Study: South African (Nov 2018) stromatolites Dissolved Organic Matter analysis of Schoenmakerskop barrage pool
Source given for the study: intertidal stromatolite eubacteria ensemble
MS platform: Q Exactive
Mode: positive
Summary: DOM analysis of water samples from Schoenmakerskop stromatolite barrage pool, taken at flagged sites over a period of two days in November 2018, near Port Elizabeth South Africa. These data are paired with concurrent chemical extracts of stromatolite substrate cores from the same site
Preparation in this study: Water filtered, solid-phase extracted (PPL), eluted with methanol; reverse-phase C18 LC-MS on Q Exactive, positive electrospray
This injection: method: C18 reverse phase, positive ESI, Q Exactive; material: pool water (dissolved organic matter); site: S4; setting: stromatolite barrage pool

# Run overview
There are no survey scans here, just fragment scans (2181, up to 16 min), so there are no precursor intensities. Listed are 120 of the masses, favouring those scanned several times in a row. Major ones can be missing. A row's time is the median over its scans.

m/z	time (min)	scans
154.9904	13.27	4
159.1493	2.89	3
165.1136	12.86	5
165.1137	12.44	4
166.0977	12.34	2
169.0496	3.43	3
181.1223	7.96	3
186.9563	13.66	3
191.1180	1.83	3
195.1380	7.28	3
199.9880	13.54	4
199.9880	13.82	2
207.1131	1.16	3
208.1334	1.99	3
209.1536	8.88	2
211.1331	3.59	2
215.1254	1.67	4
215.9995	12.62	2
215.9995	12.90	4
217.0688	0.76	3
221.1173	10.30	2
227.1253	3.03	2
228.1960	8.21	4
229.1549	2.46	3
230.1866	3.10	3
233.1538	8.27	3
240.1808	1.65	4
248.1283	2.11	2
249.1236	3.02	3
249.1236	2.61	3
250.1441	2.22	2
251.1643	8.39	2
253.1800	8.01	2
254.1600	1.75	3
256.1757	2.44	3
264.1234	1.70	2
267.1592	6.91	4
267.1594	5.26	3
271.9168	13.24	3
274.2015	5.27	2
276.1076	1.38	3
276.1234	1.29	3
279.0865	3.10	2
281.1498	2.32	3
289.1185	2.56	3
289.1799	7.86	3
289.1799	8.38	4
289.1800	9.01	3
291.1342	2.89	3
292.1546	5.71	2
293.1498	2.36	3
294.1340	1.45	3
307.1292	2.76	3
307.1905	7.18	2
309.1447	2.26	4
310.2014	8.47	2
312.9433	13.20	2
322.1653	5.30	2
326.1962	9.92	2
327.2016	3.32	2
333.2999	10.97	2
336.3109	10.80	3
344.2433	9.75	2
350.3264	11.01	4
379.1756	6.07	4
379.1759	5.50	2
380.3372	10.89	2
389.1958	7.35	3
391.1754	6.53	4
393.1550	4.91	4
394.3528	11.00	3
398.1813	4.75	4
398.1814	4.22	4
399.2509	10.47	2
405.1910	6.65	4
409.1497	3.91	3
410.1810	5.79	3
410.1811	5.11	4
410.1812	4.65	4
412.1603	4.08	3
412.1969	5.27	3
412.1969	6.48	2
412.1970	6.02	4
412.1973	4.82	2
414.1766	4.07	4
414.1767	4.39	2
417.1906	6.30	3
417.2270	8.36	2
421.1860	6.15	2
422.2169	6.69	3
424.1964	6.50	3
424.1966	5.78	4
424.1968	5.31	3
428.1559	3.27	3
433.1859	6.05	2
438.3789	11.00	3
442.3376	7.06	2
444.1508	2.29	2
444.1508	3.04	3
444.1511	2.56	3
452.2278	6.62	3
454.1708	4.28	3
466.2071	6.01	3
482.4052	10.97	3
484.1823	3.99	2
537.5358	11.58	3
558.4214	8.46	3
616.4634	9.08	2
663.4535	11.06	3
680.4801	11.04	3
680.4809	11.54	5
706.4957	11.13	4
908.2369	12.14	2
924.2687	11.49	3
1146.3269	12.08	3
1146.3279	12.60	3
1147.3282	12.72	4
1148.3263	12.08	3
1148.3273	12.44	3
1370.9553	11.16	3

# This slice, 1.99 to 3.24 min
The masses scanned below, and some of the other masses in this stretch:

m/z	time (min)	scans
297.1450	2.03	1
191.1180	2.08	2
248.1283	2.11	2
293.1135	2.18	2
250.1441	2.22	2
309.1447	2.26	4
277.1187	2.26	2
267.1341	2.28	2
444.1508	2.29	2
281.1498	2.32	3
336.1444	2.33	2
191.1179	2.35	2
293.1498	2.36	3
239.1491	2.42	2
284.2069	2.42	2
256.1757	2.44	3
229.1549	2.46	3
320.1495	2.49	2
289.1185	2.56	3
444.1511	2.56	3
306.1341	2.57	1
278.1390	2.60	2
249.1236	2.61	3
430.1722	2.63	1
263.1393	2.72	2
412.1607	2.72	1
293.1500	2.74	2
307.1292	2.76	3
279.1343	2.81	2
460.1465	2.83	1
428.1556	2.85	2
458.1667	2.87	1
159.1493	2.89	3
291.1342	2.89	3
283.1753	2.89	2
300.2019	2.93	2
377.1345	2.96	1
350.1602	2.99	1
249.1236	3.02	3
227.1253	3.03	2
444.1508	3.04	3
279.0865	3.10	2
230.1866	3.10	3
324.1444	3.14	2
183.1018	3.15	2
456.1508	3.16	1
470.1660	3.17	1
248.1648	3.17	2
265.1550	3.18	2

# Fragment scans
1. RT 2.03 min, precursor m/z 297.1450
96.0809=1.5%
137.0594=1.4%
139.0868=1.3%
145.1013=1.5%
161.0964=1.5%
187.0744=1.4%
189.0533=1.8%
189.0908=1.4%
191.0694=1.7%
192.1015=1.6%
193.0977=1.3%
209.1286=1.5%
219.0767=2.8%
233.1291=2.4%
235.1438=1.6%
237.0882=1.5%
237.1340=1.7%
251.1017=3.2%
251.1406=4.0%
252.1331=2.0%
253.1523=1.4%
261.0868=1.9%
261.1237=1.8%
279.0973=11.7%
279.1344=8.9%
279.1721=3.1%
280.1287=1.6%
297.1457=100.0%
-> Ion formula probably C14H21N2O5+. Another ion of the same compound would help confirm this.
Fragment ions:
297.1457 = C14H21N2O5+ (precursor)
279.1344 = C14H19N2O4+
261.1237 = C14H17N2O3+
251.1017 = C12H15N2O4+
235.1438 = C13H19N2O2+
233.1291 = C13H17N2O2+
219.0767 = C11H11N2O3+
209.1286 = C11H17N2O2+
193.0977 = C10H13N2O2+
192.1015 = C11H14NO2+
191.0694 = C11H11O3+
189.0908 = C12H13O2+
187.0744 = C12H11O2+
161.0964 = C11H13O+
145.1013 = C11H13+
139.0868 = C7H11N2O+
137.0594 = C8H9O2+
96.0809 = C6H10N+

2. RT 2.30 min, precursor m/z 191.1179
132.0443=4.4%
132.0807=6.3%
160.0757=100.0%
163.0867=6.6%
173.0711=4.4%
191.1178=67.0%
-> [M+H]+ of C11H14N2O; a weak lead is alline, CN1CCC2(O)c3ccccc3NC12 or something close to it.
Ranked candidates for C11H14N2O [M+H]+:
alline, CN1CCC2(O)c3ccccc3NC12: 0.13
not listed: 0.87
Fragment ions:
191.1178 = C11H15N2O+ (precursor)
163.0867 = C9H11N2O+
160.0757 = C10H10NO+
132.0807 = C9H10N+
132.0443 = C8H6NO+

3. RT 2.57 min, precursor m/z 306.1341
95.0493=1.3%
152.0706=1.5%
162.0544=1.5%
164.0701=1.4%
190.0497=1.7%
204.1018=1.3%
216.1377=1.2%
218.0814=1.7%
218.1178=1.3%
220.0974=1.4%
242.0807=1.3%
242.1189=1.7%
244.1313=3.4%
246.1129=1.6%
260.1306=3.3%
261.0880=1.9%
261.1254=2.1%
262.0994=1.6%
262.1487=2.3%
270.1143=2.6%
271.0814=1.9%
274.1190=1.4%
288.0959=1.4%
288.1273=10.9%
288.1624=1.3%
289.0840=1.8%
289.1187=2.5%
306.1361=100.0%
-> Neutral losses: C2H4O2 to 246.1129, CH2O2 + H2O to 242.1189. By mass alone: 152.0706 C8H10NO2+, 95.0493 C6H7O+. Formula: undetermined. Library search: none.

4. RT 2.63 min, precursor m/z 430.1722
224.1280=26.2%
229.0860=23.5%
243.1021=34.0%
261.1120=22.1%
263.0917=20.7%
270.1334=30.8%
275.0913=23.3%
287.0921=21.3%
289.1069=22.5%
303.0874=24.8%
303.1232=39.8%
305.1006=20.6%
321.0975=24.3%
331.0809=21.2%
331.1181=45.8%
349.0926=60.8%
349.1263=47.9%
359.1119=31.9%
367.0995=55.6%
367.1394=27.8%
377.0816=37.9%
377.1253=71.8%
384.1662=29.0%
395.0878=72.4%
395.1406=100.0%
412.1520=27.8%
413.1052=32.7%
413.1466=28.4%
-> Neutral losses: CH2O2 to 384.1662. Formula: undetermined. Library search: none.

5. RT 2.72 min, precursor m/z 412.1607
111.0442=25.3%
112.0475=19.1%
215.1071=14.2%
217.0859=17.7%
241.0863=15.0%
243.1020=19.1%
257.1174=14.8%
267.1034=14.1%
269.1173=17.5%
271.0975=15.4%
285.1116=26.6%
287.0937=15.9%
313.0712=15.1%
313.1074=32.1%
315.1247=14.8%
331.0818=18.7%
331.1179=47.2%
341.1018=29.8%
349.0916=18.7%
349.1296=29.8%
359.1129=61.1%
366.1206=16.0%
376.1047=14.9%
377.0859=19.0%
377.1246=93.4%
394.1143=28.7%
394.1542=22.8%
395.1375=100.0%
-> By mass alone: 111.0442 C6H7O2+. Formula: undetermined. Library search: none.

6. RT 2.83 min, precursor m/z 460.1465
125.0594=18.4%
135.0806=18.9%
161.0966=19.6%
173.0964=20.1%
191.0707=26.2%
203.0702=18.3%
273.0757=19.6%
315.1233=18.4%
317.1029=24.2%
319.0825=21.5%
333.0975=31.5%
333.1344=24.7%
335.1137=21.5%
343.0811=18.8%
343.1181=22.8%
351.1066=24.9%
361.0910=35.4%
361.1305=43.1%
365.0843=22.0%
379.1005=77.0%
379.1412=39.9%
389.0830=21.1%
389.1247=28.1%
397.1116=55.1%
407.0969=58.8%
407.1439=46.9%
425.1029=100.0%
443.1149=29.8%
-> By mass alone: 125.0594 C7H9O2+. Formula: undetermined. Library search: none.

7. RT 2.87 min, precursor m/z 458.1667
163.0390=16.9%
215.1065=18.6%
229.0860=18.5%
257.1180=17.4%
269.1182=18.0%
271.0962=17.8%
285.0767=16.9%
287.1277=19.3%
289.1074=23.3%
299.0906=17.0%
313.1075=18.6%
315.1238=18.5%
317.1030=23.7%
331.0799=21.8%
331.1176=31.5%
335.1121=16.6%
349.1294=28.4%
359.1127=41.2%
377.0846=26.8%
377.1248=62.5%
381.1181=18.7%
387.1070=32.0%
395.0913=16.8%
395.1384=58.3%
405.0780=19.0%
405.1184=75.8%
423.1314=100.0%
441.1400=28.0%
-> Neutral losses: NH3 to 441.1400. Formula: undetermined. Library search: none.

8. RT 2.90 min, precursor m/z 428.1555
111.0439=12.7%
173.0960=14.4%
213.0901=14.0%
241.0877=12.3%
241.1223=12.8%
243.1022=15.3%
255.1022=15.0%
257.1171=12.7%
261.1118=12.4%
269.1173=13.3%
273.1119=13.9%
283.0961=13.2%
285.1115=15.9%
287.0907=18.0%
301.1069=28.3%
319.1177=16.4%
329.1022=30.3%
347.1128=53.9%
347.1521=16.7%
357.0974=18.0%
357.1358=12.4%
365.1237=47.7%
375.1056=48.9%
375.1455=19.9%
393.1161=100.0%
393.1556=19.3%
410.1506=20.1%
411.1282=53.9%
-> Likely formula C19H22O10 ([M+NH4]+, ion C19H26NO10+).
Fragment ions:
411.1282 = C19H23O10+
365.1237 = C18H21O8+
357.0974 = C19H17O7+
347.1128 = C18H19O7+
329.1022 = C18H17O6+
319.1177 = C17H19O6+
301.1069 = C17H17O5+
287.0907 = C16H15O5+
285.1115 = C17H17O4+
283.0961 = C17H15O4+
273.1119 = C16H17O4+
269.1173 = C17H17O3+
261.1118 = C15H17O4+
257.1171 = C16H17O3+
255.1022 = C16H15O3+
243.1022 = C15H15O3+
241.1223 = C16H17O2+
213.0901 = C14H13O2+
173.0960 = C12H13O+
111.0439 = C6H7O2+

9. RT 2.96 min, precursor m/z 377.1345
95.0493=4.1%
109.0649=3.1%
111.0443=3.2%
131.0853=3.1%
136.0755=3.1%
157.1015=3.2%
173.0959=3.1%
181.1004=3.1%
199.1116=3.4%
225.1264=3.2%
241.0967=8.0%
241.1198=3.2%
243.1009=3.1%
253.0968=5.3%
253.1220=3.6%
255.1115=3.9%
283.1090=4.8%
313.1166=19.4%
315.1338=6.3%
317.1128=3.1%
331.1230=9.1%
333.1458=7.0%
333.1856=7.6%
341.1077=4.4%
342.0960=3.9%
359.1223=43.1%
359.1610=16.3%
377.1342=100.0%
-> Ion formula C18H21N2O7+; adduct and structure open. This scan alone may not settle the call.

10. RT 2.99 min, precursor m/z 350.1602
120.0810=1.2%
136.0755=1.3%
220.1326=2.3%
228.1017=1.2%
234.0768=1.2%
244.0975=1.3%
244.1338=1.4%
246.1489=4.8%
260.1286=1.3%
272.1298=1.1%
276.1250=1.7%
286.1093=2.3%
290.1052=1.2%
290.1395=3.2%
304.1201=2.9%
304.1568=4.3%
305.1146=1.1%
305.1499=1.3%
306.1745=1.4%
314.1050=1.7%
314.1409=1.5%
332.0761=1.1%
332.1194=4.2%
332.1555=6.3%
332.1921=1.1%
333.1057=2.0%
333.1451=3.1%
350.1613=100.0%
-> Ion formula probably C18H24NO6+.

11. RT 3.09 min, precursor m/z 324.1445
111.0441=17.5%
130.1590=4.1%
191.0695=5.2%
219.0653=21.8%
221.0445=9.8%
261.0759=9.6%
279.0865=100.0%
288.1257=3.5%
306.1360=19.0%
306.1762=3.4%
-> Ion formula probably C16H22NO6+.
Fragment ions:
279.0865 = C14H15O6+
261.0759 = C14H13O5+
221.0445 = C11H9O5+
219.0653 = C12H11O4+
191.0695 = C11H11O3+
111.0441 = C6H7O2+

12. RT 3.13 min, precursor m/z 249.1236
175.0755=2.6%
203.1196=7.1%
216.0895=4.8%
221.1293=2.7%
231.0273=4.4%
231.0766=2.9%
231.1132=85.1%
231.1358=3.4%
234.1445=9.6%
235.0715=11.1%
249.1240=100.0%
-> Ion formula C13H17N2O3+; adduct and structure open.
Ranked candidates for C13H16N2O3 [M+H]+:
CC1=C(N2CC2)C(=O)C(CCO)=C(N2CC2)C1=O: 0.07
Cc1c(CO)c2c(n1C)C(=O)C=C(N(C)C)C2=O: 0.07
not listed: 0.86
Fragment ions:
249.1240 = C13H17N2O3+ (precursor)
231.1132 = C13H15N2O2+

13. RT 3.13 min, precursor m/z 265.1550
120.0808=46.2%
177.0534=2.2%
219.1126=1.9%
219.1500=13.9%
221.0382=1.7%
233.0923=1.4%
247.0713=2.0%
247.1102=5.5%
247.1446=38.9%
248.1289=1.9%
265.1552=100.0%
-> Likely formula C14H20N2O3 ([M+H]+, ion C14H21N2O3+).
Fragment ions:
265.1552 = C14H21N2O3+ (precursor)
248.1289 = C14H18NO3+
247.1446 = C14H19N2O2+
219.1500 = C13H19N2O+
219.1126 = C12H15N2O2+
120.0808 = C8H10N+

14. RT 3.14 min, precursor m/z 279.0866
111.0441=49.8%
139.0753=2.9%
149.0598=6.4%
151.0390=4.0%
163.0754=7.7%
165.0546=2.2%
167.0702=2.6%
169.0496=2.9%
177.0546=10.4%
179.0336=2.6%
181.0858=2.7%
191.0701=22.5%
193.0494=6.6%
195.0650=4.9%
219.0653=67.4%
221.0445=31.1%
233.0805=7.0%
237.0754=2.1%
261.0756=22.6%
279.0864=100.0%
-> Ion formula C14H15O6+; adduct and structure open.
Fragment ions:
279.0864 = C14H15O6+ (precursor)
261.0756 = C14H13O5+
233.0805 = C13H13O4+
221.0445 = C11H9O5+
219.0653 = C12H11O4+
195.0650 = C10H11O4+
193.0494 = C10H9O4+
191.0701 = C11H11O3+
181.0858 = C10H13O3+
177.0546 = C10H9O3+
169.0496 = C8H9O4+
163.0754 = C10H11O2+
151.0390 = C8H7O3+
149.0598 = C9H9O2+
139.0753 = C8H11O2+
111.0441 = C6H7O2+

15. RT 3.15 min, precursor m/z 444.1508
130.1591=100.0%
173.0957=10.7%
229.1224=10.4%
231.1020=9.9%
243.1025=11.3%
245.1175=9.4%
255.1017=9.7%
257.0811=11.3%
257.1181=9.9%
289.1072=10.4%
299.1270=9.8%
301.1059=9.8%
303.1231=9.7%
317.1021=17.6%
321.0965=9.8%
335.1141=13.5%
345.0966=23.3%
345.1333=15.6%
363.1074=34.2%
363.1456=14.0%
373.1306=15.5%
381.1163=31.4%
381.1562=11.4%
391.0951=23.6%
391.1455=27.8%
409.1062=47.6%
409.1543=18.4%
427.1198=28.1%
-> Ion formula C19H26NO11+; adduct and structure open. This scan alone may not settle the call.

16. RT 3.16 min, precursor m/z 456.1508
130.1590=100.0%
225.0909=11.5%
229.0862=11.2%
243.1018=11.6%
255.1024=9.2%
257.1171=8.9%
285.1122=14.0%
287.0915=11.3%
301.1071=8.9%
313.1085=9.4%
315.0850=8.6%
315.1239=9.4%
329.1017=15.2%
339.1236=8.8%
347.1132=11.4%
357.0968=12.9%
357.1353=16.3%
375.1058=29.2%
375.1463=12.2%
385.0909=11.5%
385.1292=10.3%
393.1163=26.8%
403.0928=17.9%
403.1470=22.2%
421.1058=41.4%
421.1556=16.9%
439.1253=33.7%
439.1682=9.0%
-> Ion formula probably C20H26NO11+.
Fragment ions:
403.1470 = C17H25NO10+•
385.0909 = C20H17O8+
357.0968 = C19H17O7+
347.1132 = C18H19O7+
329.1017 = C18H17O6+
301.1071 = C17H17O5+
287.0915 = C16H15O5+
285.1122 = C17H17O4+
257.1171 = C16H17O3+
255.1024 = C16H15O3+
243.1018 = C15H15O3+
229.0862 = C14H13O3+
225.0909 = C15H13O2+

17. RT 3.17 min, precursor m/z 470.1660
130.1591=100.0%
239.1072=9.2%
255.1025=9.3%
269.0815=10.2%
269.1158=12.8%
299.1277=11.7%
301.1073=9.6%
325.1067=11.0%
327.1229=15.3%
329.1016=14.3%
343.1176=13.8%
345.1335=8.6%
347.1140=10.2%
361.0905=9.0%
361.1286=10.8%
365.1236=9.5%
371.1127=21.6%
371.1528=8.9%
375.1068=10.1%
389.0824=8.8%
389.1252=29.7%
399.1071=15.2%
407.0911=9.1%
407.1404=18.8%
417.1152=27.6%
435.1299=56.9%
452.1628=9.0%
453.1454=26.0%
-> Ion formula C21H28NO11+; adduct and structure open.
Fragment ions:
435.1299 = C21H23O10+
399.1071 = C21H19O8+
375.1068 = C19H19O8+
371.1127 = C20H19O7+
365.1236 = C18H21O8+
361.1286 = C19H21O7+
345.1335 = C19H21O6+
343.1176 = C19H19O6+
329.1016 = C18H17O6+
327.1229 = C19H19O5+
325.1067 = C19H17O5+
301.1073 = C17H17O5+
299.1277 = C18H19O4+
255.1025 = C16H15O3+
239.1072 = C16H15O2+

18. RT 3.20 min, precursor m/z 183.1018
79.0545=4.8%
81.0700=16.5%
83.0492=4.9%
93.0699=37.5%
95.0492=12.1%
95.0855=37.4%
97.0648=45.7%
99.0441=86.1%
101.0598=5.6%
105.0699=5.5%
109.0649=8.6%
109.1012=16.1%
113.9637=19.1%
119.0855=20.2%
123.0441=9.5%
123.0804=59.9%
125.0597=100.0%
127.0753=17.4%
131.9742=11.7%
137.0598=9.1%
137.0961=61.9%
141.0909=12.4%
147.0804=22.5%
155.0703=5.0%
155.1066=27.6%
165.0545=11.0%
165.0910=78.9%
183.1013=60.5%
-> Ion formula C10H15O3+; adduct and structure open.
Fragment ions:
183.1013 = C10H15O3+ (precursor)
165.0910 = C10H13O2+
155.1066 = C9H15O2+
155.0703 = C8H11O3+
147.0804 = C10H11O+
141.0909 = C8H13O2+
137.0961 = C9H13O+
137.0598 = C8H9O2+
127.0753 = C7H11O2+
125.0597 = C7H9O2+
123.0804 = C8H11O+
123.0441 = C7H7O2+
119.0855 = C9H11+
109.1012 = C8H13+
109.0649 = C7H9O+
105.0699 = C8H9+
101.0598 = C5H9O2+
99.0441 = C5H7O2+
97.0648 = C6H9O+
95.0855 = C7H11+
95.0492 = C6H7O+
93.0699 = C7H9+
83.0492 = C5H7O+
81.0700 = C6H9+
79.0545 = C6H7+

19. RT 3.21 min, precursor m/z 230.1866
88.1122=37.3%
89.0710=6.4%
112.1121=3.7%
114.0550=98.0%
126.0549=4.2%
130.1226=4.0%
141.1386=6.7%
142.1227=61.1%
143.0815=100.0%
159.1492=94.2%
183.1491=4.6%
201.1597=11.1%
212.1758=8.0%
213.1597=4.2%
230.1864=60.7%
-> Likely formula C11H23N3O2 ([M+H]+, ion C11H24N3O2+).
Fragment ions:
230.1864 = C11H24N3O2+ (precursor)
213.1597 = C11H21N2O2+
212.1758 = C11H22N3O+
201.1597 = C10H21N2O2+
183.1491 = C10H19N2O+
159.1492 = C8H19N2O+
143.0815 = C6H11N2O2+
142.1227 = C8H16NO+
141.1386 = C8H17N2+
130.1226 = C7H16NO+
126.0549 = C6H8NO2+
114.0550 = C5H8NO2+
89.0710 = C3H9N2O+
88.1122 = C5H14N+

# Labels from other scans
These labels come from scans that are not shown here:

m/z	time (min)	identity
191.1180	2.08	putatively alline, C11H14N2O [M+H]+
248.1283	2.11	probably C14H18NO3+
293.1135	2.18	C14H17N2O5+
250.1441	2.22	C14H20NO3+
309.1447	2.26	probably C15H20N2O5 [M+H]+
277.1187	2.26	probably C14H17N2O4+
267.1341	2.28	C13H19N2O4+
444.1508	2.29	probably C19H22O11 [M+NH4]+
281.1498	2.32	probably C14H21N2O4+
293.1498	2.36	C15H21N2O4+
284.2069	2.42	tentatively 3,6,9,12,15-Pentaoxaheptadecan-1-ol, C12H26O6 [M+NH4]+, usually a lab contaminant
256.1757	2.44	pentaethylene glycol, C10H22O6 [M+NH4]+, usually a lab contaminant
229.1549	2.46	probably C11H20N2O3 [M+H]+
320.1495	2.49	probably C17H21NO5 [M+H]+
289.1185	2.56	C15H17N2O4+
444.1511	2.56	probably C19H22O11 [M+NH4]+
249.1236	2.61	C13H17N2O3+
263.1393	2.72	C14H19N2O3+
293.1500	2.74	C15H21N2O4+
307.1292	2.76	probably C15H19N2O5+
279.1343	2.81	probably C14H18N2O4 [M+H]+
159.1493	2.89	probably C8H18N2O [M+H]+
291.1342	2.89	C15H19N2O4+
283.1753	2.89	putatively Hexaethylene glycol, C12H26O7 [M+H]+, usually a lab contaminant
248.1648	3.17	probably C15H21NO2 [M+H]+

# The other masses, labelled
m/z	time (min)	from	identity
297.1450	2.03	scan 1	tentatively C14H21N2O5+
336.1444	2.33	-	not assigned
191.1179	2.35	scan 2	tentatively alline or an isomer, C11H14N2O [M+H]+
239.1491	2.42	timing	probably [M+H]+ of the molecule that gives 256.1757 (pentaethylene glycol), usually a lab contaminant
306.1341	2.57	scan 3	not assigned
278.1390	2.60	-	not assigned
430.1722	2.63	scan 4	not assigned
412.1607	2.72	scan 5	not assigned
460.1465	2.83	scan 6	not assigned
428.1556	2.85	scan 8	probably C19H22O10 [M+NH4]+
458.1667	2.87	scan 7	not assigned
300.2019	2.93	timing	probably [M+NH4]+ of the molecule that gives 283.1753 (putatively Hexaethylene glycol), usually a lab contaminant
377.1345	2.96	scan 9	probably C18H21N2O7+
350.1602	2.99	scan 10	tentatively C18H24NO6+
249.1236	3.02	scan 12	C13H17N2O3+
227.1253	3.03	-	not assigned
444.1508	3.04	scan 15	probably C19H26NO11+
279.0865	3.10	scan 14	C14H15O6+
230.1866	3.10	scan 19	probably C11H23N3O2 [M+H]+
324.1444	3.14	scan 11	tentatively C16H22NO6+
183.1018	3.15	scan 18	C10H15O3+
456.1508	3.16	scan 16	tentatively C20H26NO11+
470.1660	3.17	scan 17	C21H28NO11+
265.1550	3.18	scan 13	probably C14H20N2O3 [M+H]+

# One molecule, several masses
- At 2.44 min, 2 masses probably come from one molecule, pentaethylene glycol (C10H22O6), usually a lab contaminant: 256.1757 [M+NH4]+ and 239.1491 [M+H]+.
- At 2.89 min, 2 masses probably come from one molecule, putatively Hexaethylene glycol (C12H26O7), usually a lab contaminant: 283.1753 [M+H]+ and 300.2019 [M+NH4]+.